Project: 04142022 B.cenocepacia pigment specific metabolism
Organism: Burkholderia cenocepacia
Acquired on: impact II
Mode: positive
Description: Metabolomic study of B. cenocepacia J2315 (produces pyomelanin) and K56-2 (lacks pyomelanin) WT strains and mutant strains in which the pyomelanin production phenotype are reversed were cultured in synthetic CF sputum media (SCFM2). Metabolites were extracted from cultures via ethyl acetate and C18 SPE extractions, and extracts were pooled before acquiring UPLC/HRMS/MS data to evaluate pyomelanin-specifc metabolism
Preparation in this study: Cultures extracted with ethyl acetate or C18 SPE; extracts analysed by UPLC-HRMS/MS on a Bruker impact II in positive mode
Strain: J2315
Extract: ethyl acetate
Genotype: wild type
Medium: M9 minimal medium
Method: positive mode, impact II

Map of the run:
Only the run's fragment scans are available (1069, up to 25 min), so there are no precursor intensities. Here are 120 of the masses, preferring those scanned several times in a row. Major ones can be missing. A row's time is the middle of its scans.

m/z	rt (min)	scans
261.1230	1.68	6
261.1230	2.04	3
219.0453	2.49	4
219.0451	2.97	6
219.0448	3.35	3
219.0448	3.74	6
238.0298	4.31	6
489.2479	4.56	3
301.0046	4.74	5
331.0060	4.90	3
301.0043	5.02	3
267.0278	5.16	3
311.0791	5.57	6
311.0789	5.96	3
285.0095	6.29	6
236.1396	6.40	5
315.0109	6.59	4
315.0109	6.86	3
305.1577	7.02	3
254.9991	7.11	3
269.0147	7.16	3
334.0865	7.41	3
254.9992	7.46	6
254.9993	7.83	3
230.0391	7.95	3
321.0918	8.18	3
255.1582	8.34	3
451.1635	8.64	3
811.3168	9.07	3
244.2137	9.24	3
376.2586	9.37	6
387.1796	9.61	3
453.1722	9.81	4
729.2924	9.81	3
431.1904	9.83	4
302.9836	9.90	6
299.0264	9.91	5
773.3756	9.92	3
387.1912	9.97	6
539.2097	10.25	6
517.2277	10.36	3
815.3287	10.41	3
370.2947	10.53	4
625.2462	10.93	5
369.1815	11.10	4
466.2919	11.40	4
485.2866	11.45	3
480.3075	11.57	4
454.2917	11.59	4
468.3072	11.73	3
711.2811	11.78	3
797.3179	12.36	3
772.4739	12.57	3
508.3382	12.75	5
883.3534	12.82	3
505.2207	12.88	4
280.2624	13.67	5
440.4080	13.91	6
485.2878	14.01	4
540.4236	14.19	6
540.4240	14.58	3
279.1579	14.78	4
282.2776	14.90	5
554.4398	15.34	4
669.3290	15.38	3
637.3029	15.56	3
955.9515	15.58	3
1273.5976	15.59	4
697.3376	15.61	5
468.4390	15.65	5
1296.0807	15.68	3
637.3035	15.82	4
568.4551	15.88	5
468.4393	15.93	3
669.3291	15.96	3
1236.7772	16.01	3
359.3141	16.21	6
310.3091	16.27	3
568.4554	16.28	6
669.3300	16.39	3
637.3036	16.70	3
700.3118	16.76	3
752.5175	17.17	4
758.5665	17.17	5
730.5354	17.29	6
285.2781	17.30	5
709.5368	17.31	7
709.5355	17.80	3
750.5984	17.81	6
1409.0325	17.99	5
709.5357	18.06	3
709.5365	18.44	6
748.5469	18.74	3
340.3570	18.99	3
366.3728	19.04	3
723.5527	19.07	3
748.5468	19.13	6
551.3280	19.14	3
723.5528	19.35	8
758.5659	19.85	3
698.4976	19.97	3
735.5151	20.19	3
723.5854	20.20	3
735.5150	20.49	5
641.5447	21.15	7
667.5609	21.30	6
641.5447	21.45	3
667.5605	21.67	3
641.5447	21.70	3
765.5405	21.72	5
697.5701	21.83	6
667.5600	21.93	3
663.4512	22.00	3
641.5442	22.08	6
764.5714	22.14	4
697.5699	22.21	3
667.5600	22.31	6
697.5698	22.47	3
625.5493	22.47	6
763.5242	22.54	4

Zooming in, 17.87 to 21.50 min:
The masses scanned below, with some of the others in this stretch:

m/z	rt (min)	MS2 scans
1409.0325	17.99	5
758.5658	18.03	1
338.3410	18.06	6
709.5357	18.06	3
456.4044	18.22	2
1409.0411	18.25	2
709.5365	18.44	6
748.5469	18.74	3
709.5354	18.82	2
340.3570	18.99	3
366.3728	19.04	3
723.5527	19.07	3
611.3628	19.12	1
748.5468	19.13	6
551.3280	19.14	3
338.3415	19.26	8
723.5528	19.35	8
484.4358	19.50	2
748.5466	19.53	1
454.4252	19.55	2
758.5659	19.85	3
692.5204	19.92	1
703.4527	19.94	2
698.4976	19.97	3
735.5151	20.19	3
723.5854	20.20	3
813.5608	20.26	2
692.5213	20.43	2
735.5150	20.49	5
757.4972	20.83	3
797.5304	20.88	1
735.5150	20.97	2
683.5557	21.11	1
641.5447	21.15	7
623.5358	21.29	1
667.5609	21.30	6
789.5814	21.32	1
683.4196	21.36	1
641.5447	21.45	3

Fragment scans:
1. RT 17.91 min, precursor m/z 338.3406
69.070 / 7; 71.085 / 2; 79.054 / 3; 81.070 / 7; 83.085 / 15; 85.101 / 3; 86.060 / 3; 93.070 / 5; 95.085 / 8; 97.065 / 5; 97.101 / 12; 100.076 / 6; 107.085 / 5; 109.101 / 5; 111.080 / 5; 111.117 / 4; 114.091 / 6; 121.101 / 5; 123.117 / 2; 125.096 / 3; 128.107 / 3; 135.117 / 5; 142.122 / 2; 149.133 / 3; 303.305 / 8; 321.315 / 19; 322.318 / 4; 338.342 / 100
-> Ion C22H44NO+, likely [M+H]+ of C22H43NO; structure open. Estimated probability 0.96. Class: Fatty Acyls.
Peaks:
69.070 C5H9+
71.085 C5H11+
79.054 C6H7+
81.070 C6H9+
83.085 C6H11+
85.101 C6H13+
86.060 C4H8NO+
93.070 C7H9+
95.085 C7H11+
97.065 C6H9O+
97.101 C7H13+
100.076 C5H10NO+
107.085 C8H11+
109.101 C8H13+
111.080 C7H11O+
111.117 C8H15+
114.091 C6H12NO+
121.101 C9H13+
123.117 C9H15+
125.096 C8H13O+
128.107 C7H14NO+
135.117 C10H15+
142.122 C8H16NO+
149.133 C11H17+
303.305 C22H39+
321.315 C22H41O+
338.342 precursor

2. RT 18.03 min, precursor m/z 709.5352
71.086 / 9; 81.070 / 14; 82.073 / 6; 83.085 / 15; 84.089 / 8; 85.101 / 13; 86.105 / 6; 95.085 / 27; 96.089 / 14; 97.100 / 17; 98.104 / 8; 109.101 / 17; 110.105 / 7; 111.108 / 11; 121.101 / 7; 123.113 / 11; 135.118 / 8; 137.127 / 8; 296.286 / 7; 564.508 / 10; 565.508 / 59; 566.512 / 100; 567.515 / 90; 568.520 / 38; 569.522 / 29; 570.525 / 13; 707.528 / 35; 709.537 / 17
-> Small ions: 135.118 C10H15+, 121.101 C9H13+, 109.101 C8H13+, 97.100 C7H13+, 95.085 C7H11+, 85.101 C6H13+, 83.085 C6H11+, 81.070 C6H9+, 71.086 C5H11+. Formula candidates: C40H73N2O8+ 0.13.

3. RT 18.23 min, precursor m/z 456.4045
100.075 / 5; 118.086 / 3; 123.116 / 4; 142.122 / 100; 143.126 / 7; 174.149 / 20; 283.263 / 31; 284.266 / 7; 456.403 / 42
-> Best ion formula, uncertain: C27H54NO4+. Estimated probability 0.62.
Peaks:
100.075 C5H10NO+
142.122 C8H16NO+
174.149 C9H20NO2+
283.263 C18H35O2+
456.403 precursor

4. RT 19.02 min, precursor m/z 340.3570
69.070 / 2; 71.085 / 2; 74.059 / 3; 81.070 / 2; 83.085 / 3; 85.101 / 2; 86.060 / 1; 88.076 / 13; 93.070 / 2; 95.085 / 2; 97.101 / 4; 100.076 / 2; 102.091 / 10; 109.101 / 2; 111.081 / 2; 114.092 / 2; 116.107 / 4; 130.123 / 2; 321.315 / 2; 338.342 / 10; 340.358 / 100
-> [M+H]+ of C22H45NO; probably Docosanamide, CCCCCCCCCCCCCCCCCCCCCC(N)=O or a near isomer. Estimated probability 0.70. Class: Fatty Acyls.
Peaks:
69.070 C5H9+
71.085 C5H11+
74.059 C3H8NO+
81.070 C6H9+
83.085 C6H11+
85.101 C6H13+
86.060 C4H8NO+
88.076 C4H10NO+
93.070 C7H9+
95.085 C7H11+
97.101 C7H13+
100.076 C5H10NO+
102.091 C5H12NO+
109.101 C8H13+
111.081 C7H11O+
114.092 C6H12NO+
116.107 C6H14NO+
130.123 C7H16NO+
340.358 precursor

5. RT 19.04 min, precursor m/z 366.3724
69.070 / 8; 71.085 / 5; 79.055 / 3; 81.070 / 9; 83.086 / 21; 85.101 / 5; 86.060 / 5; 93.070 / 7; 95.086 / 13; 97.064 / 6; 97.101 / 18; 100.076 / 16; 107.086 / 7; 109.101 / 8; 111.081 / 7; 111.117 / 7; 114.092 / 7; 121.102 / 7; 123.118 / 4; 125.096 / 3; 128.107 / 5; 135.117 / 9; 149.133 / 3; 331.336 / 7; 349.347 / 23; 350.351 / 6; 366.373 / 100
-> Ion C24H48NO+, likely [M+H]+ of C24H47NO; structure open. Estimated probability 0.93.
Peaks:
69.070 C5H9+
71.085 C5H11+
79.055 C6H7+
81.070 C6H9+
83.086 C6H11+
85.101 C6H13+
86.060 C4H8NO+
93.070 C7H9+
95.086 C7H11+
97.064 C6H9O+
97.101 C7H13+
100.076 C5H10NO+
107.086 C8H11+
109.101 C8H13+
111.081 C7H11O+
111.117 C8H15+
114.092 C6H12NO+
121.102 C9H13+
123.118 C9H15+
125.096 C8H13O+
128.107 C7H14NO+
135.117 C10H15+
149.133 C11H17+
331.336 C24H43+
349.347 C24H45O+
366.373 precursor

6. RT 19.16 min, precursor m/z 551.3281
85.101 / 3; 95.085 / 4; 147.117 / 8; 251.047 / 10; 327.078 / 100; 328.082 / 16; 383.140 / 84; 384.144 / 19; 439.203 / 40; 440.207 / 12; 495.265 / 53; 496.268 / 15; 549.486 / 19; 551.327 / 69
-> [M+H]+ of C34H47O4P; best candidate, uncertain: bis(2,4-ditert-butylphenyl) phenyl phosphate, CC(C)(C)c1ccc(OP(=O)(Oc2ccccc2)Oc2ccc(C(C)(C)C)cc2C(C)(C)C)c(C(C)(C)C)c1. Estimated probability 0.68.
Peaks:
147.117 C11H15+
327.078 C18H16O4P+
383.140 C22H24O4P+
439.203 C26H32O4P+
495.265 C30H40O4P+
551.327 precursor
Possible structures for C34H47O4P [M+H]+ (probability):
bis(2,4-ditert-butylphenyl) phenyl phosphate, CC(C)(C)c1ccc(OP(=O)(Oc2ccccc2)Oc2ccc(C(C)(C)C)cc2C(C)(C)C)c(C(C)(C)C)c1 (68%)
something else (32%)

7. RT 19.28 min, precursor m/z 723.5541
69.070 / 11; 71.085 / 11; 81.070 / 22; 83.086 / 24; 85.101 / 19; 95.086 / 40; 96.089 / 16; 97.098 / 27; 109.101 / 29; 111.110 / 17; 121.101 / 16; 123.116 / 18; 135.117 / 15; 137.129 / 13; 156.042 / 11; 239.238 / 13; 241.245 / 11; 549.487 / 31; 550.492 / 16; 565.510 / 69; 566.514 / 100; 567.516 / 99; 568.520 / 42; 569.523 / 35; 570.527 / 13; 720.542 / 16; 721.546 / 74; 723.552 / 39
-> Small ions: 135.117 C10H15+, 123.116 C9H15+, 121.101 C9H13+, 109.101 C8H13+, 95.086 C7H11+, 85.101 C6H13+, 83.086 C6H11+, 81.070 C6H9+, 71.085 C5H11+, 69.070 C5H9+.

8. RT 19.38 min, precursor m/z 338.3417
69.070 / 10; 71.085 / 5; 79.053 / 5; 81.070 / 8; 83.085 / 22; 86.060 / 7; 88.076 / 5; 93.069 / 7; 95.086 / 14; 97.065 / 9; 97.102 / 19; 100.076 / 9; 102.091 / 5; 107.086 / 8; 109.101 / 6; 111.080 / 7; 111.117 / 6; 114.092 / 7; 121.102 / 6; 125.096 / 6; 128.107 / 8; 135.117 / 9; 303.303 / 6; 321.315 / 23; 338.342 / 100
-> Ion C22H44NO+, likely [M+H]+ of C22H43NO; structure open. Estimated probability 0.93.
Peaks:
69.070 C5H9+
71.085 C5H11+
81.070 C6H9+
83.085 C6H11+
86.060 C4H8NO+
88.076 C4H10NO+
93.069 C7H9+
95.086 C7H11+
97.065 C6H9O+
97.102 C7H13+
100.076 C5H10NO+
102.091 C5H12NO+
107.086 C8H11+
109.101 C8H13+
111.080 C7H11O+
111.117 C8H15+
114.092 C6H12NO+
125.096 C8H13O+
128.107 C7H14NO+
135.117 C10H15+
303.303 C22H39+
321.315 C22H41O+
338.342 precursor

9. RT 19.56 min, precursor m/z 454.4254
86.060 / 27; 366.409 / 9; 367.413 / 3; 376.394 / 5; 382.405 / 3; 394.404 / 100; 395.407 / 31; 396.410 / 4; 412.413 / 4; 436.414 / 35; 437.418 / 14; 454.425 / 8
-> Ion C28H56NO3+, likely [M+H]+ of C28H55NO3; structure open. Estimated probability 0.89.
Peaks:
86.060 C4H8NO+
366.409 C25H52N+
376.394 C26H50N+
394.404 C26H52NO+
436.414 C28H54NO2+
454.425 precursor
Possible structures for C28H55NO3 [M+H]+ (probability):
CCCCCCCCCCCCCCCCCCCCCCCC(=O)C(CO)NC(C)=O (in silico) (12%)
something else (88%)

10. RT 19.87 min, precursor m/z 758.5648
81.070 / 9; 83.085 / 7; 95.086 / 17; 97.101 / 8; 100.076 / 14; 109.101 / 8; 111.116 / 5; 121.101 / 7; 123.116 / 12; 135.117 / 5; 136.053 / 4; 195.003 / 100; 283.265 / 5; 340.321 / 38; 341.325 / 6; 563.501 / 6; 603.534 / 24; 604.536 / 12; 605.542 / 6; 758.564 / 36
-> Best ion formula, uncertain: C42H81NO8P+. A better scan would help confirm this. Estimated probability 0.60.
Peaks:
81.070 C6H9+
83.085 C6H11+
95.086 C7H11+
97.101 C7H13+
100.076 C5H10NO+
109.101 C8H13+
111.116 C8H15+
121.101 C9H13+
123.116 C9H15+
135.117 C10H15+
340.321 C21H42NO2+
563.501 C36H67O4+
603.534 C39H71O4+
758.564 precursor

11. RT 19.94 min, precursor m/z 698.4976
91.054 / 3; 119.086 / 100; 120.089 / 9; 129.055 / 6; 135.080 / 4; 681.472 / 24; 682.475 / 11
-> Ion C42H68NO7+, likely [M+NH4]+ of C42H64O7; structure open. Estimated probability 0.72.
Peaks:
119.086 C9H11+
129.055 C6H9O3+
681.472 C42H65O7+
Possible structures for C42H64O7 [M+NH4]+ (probability):
CCCCCCCCCCCCCCCCCC(=O)OCC(O)C1OC(c2ccc(C)c(C)c2)OC2COC(c3ccc(C)c(C)c3)OC21 (33%)
something else (67%)

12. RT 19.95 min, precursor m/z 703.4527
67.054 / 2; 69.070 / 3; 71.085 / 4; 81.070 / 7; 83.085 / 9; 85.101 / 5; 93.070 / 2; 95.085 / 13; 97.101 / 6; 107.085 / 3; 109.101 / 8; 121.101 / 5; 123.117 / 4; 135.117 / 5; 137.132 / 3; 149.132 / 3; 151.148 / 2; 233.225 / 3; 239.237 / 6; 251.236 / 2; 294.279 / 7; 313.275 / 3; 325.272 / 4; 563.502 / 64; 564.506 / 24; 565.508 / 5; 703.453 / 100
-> Elutes with scan 11, and the two masses fit one molecule, C42H64O7, as [M+NH4]+ there and [M+Na]+ here. The ion is then C42H64NaO7+.

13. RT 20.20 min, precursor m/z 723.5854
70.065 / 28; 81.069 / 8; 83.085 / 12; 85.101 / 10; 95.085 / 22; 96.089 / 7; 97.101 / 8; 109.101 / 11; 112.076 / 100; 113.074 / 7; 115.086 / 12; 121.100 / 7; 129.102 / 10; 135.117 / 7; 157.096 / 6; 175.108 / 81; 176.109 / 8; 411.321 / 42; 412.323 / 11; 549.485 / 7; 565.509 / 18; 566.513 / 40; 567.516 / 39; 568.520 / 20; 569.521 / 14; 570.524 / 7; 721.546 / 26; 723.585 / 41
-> Best ion formula, uncertain: C42H79N2O7+. Estimated probability 0.70.
Peaks:
70.065 C4H8N+
81.069 C6H9+
83.085 C6H11+
85.101 C6H13+
95.085 C7H11+
97.101 C7H13+
109.101 C8H13+
112.076 C6H10NO+
115.086 C5H11N2O+
121.100 C9H13+
129.102 C6H13N2O+
135.117 C10H15+
157.096 C7H13N2O2+
175.108 C7H15N2O3+
411.321 C23H43N2O4+
566.513 C35H68NO4+
567.516 C39H67O2+
569.521 C34H69N2O4+
723.585 precursor

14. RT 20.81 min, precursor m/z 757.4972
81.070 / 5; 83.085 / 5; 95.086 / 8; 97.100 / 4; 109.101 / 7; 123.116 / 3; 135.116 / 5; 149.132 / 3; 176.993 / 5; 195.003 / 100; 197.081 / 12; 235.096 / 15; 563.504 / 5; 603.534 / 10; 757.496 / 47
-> Ion C39H75NaO10P+, likely [M+Na]+ of C39H75O10P; structure open. A better scan would help confirm this. Estimated probability 0.91.
Peaks:
81.070 C6H9+
83.085 C6H11+
95.086 C7H11+
109.101 C8H13+
135.116 C10H15+
195.003 C3H9NaO6P+
197.081 C10H13O4+
235.096 C13H15O4+
603.534 C37H72NaO4+
757.496 precursor

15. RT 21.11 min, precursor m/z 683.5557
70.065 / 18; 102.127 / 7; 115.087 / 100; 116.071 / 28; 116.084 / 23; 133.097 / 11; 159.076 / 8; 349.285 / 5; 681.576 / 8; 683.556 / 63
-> Ion C39H75N2O7+, likely [M+H]+ of C39H74N2O7; structure open. A better scan would help confirm this. Estimated probability 0.73.
Peaks:
70.065 C4H8N+
102.127 C6H16N+
115.087 C5H11N2O+
116.071 C5H10NO2+
133.097 C5H13N2O2+
159.076 C6H11N2O3+
349.285 C21H37N2O2+
683.556 precursor

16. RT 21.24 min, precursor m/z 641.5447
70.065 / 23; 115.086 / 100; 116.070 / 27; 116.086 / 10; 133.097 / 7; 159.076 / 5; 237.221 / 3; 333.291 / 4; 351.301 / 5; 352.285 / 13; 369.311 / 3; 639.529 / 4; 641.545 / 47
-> Ion C37H73N2O6+, likely [M+H]+ of C37H72N2O6; structure open. Estimated probability 0.83.
Peaks:
70.065 C4H8N+
115.086 C5H11N2O+
116.070 C5H10NO2+
133.097 C5H13N2O2+
159.076 C6H11N2O3+
333.291 C21H37N2O+
351.301 C21H39N2O2+
352.285 C21H38NO3+
641.545 precursor

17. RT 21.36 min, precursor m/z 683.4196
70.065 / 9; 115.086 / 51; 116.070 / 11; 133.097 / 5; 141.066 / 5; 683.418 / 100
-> Small ions: 133.097 C5H13N2O2+, 116.070 C5H10NO2+, 115.086 C5H11N2O+, 70.065 C4H8N+.

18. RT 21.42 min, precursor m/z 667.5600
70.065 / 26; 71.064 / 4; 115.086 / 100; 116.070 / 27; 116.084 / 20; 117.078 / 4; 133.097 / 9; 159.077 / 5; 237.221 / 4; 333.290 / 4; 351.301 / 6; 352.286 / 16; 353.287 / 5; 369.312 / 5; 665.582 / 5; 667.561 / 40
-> Ion C39H75N2O6+, likely [M+H]+ of C39H74N2O6; structure open. Estimated probability 0.87.
Peaks:
70.065 C4H8N+
115.086 C5H11N2O+
116.070 C5H10NO2+
133.097 C5H13N2O2+
159.077 C6H11N2O3+
237.221 C16H29O+
333.290 C21H37N2O+
351.301 C21H39N2O2+
352.286 C21H38NO3+
369.312 C21H41N2O3+
667.561 precursor
Possible structures for C39H74N2O6 [M+H]+ (probability):
CCCCCCC=CCCCCCCCC(O)CC(=O)OC(CCCCCCCCCCCCC)CC(=O)NC(CCCN)C(=O)O (in silico) (11%)
something else (89%)

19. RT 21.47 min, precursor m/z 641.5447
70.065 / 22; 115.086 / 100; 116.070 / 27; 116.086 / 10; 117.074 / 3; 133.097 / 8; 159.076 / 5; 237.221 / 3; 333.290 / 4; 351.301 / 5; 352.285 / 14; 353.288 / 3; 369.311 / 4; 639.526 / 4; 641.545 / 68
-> Ion C37H73N2O6+, likely [M+H]+ of C37H72N2O6; structure open. Estimated probability 0.83. Class: Carboxylic acids and derivatives.
Peaks:
70.065 C4H8N+
115.086 C5H11N2O+
116.070 C5H10NO2+
133.097 C5H13N2O2+
159.076 C6H11N2O3+
351.301 C21H39N2O2+
352.285 C21H38NO3+
641.545 precursor

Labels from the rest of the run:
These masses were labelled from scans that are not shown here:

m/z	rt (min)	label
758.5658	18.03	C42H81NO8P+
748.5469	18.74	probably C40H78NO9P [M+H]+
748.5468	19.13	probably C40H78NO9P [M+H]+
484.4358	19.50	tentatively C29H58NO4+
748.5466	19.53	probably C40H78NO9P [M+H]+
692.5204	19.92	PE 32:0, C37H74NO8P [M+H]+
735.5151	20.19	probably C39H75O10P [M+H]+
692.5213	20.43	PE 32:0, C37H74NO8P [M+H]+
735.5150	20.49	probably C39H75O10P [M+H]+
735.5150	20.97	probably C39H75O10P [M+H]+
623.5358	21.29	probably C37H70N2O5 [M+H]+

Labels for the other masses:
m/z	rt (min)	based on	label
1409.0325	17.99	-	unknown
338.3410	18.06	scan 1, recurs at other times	probably C22H43NO [M+H]+ (perhaps background, or a peak's tail)
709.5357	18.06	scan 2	unknown
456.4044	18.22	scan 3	tentatively C27H54NO4+
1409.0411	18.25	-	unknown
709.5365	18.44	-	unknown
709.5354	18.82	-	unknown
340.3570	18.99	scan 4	likely Docosanamide or an isomer, C22H45NO [M+H]+, usually a lab contaminant
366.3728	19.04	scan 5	probably C24H47NO [M+H]+
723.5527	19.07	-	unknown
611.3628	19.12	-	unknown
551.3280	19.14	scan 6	tentatively bis(2,4-ditert-butylphenyl) phenyl phosphate, C34H47O4P [M+H]+, usually a lab contaminant
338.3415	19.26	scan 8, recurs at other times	probably C22H43NO [M+H]+ (perhaps background, or a peak's tail)
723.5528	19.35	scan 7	unknown
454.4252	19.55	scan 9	probably C28H55NO3 [M+H]+
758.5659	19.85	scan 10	tentatively C42H81NO8P+
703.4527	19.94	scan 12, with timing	probably [M+Na]+ of the molecule that gives 698.4976 (C42H64O7)
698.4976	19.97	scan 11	probably C42H64O7 [M+NH4]+
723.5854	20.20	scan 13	tentatively C42H79N2O7+
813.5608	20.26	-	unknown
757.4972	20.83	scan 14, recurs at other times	probably C39H75O10P [M+Na]+ (perhaps background, or a peak's tail)
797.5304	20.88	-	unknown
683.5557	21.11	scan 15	probably C39H74N2O7 [M+H]+
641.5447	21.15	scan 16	probably C37H72N2O6 [M+H]+
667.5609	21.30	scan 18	probably C39H74N2O6 [M+H]+
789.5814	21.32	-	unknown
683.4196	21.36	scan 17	unknown
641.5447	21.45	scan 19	probably C37H72N2O6 [M+H]+

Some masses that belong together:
- At 19.97 min, 2 masses probably come from one molecule, C42H64O7: 698.4976 [M+NH4]+ and 703.4527 [M+Na]+.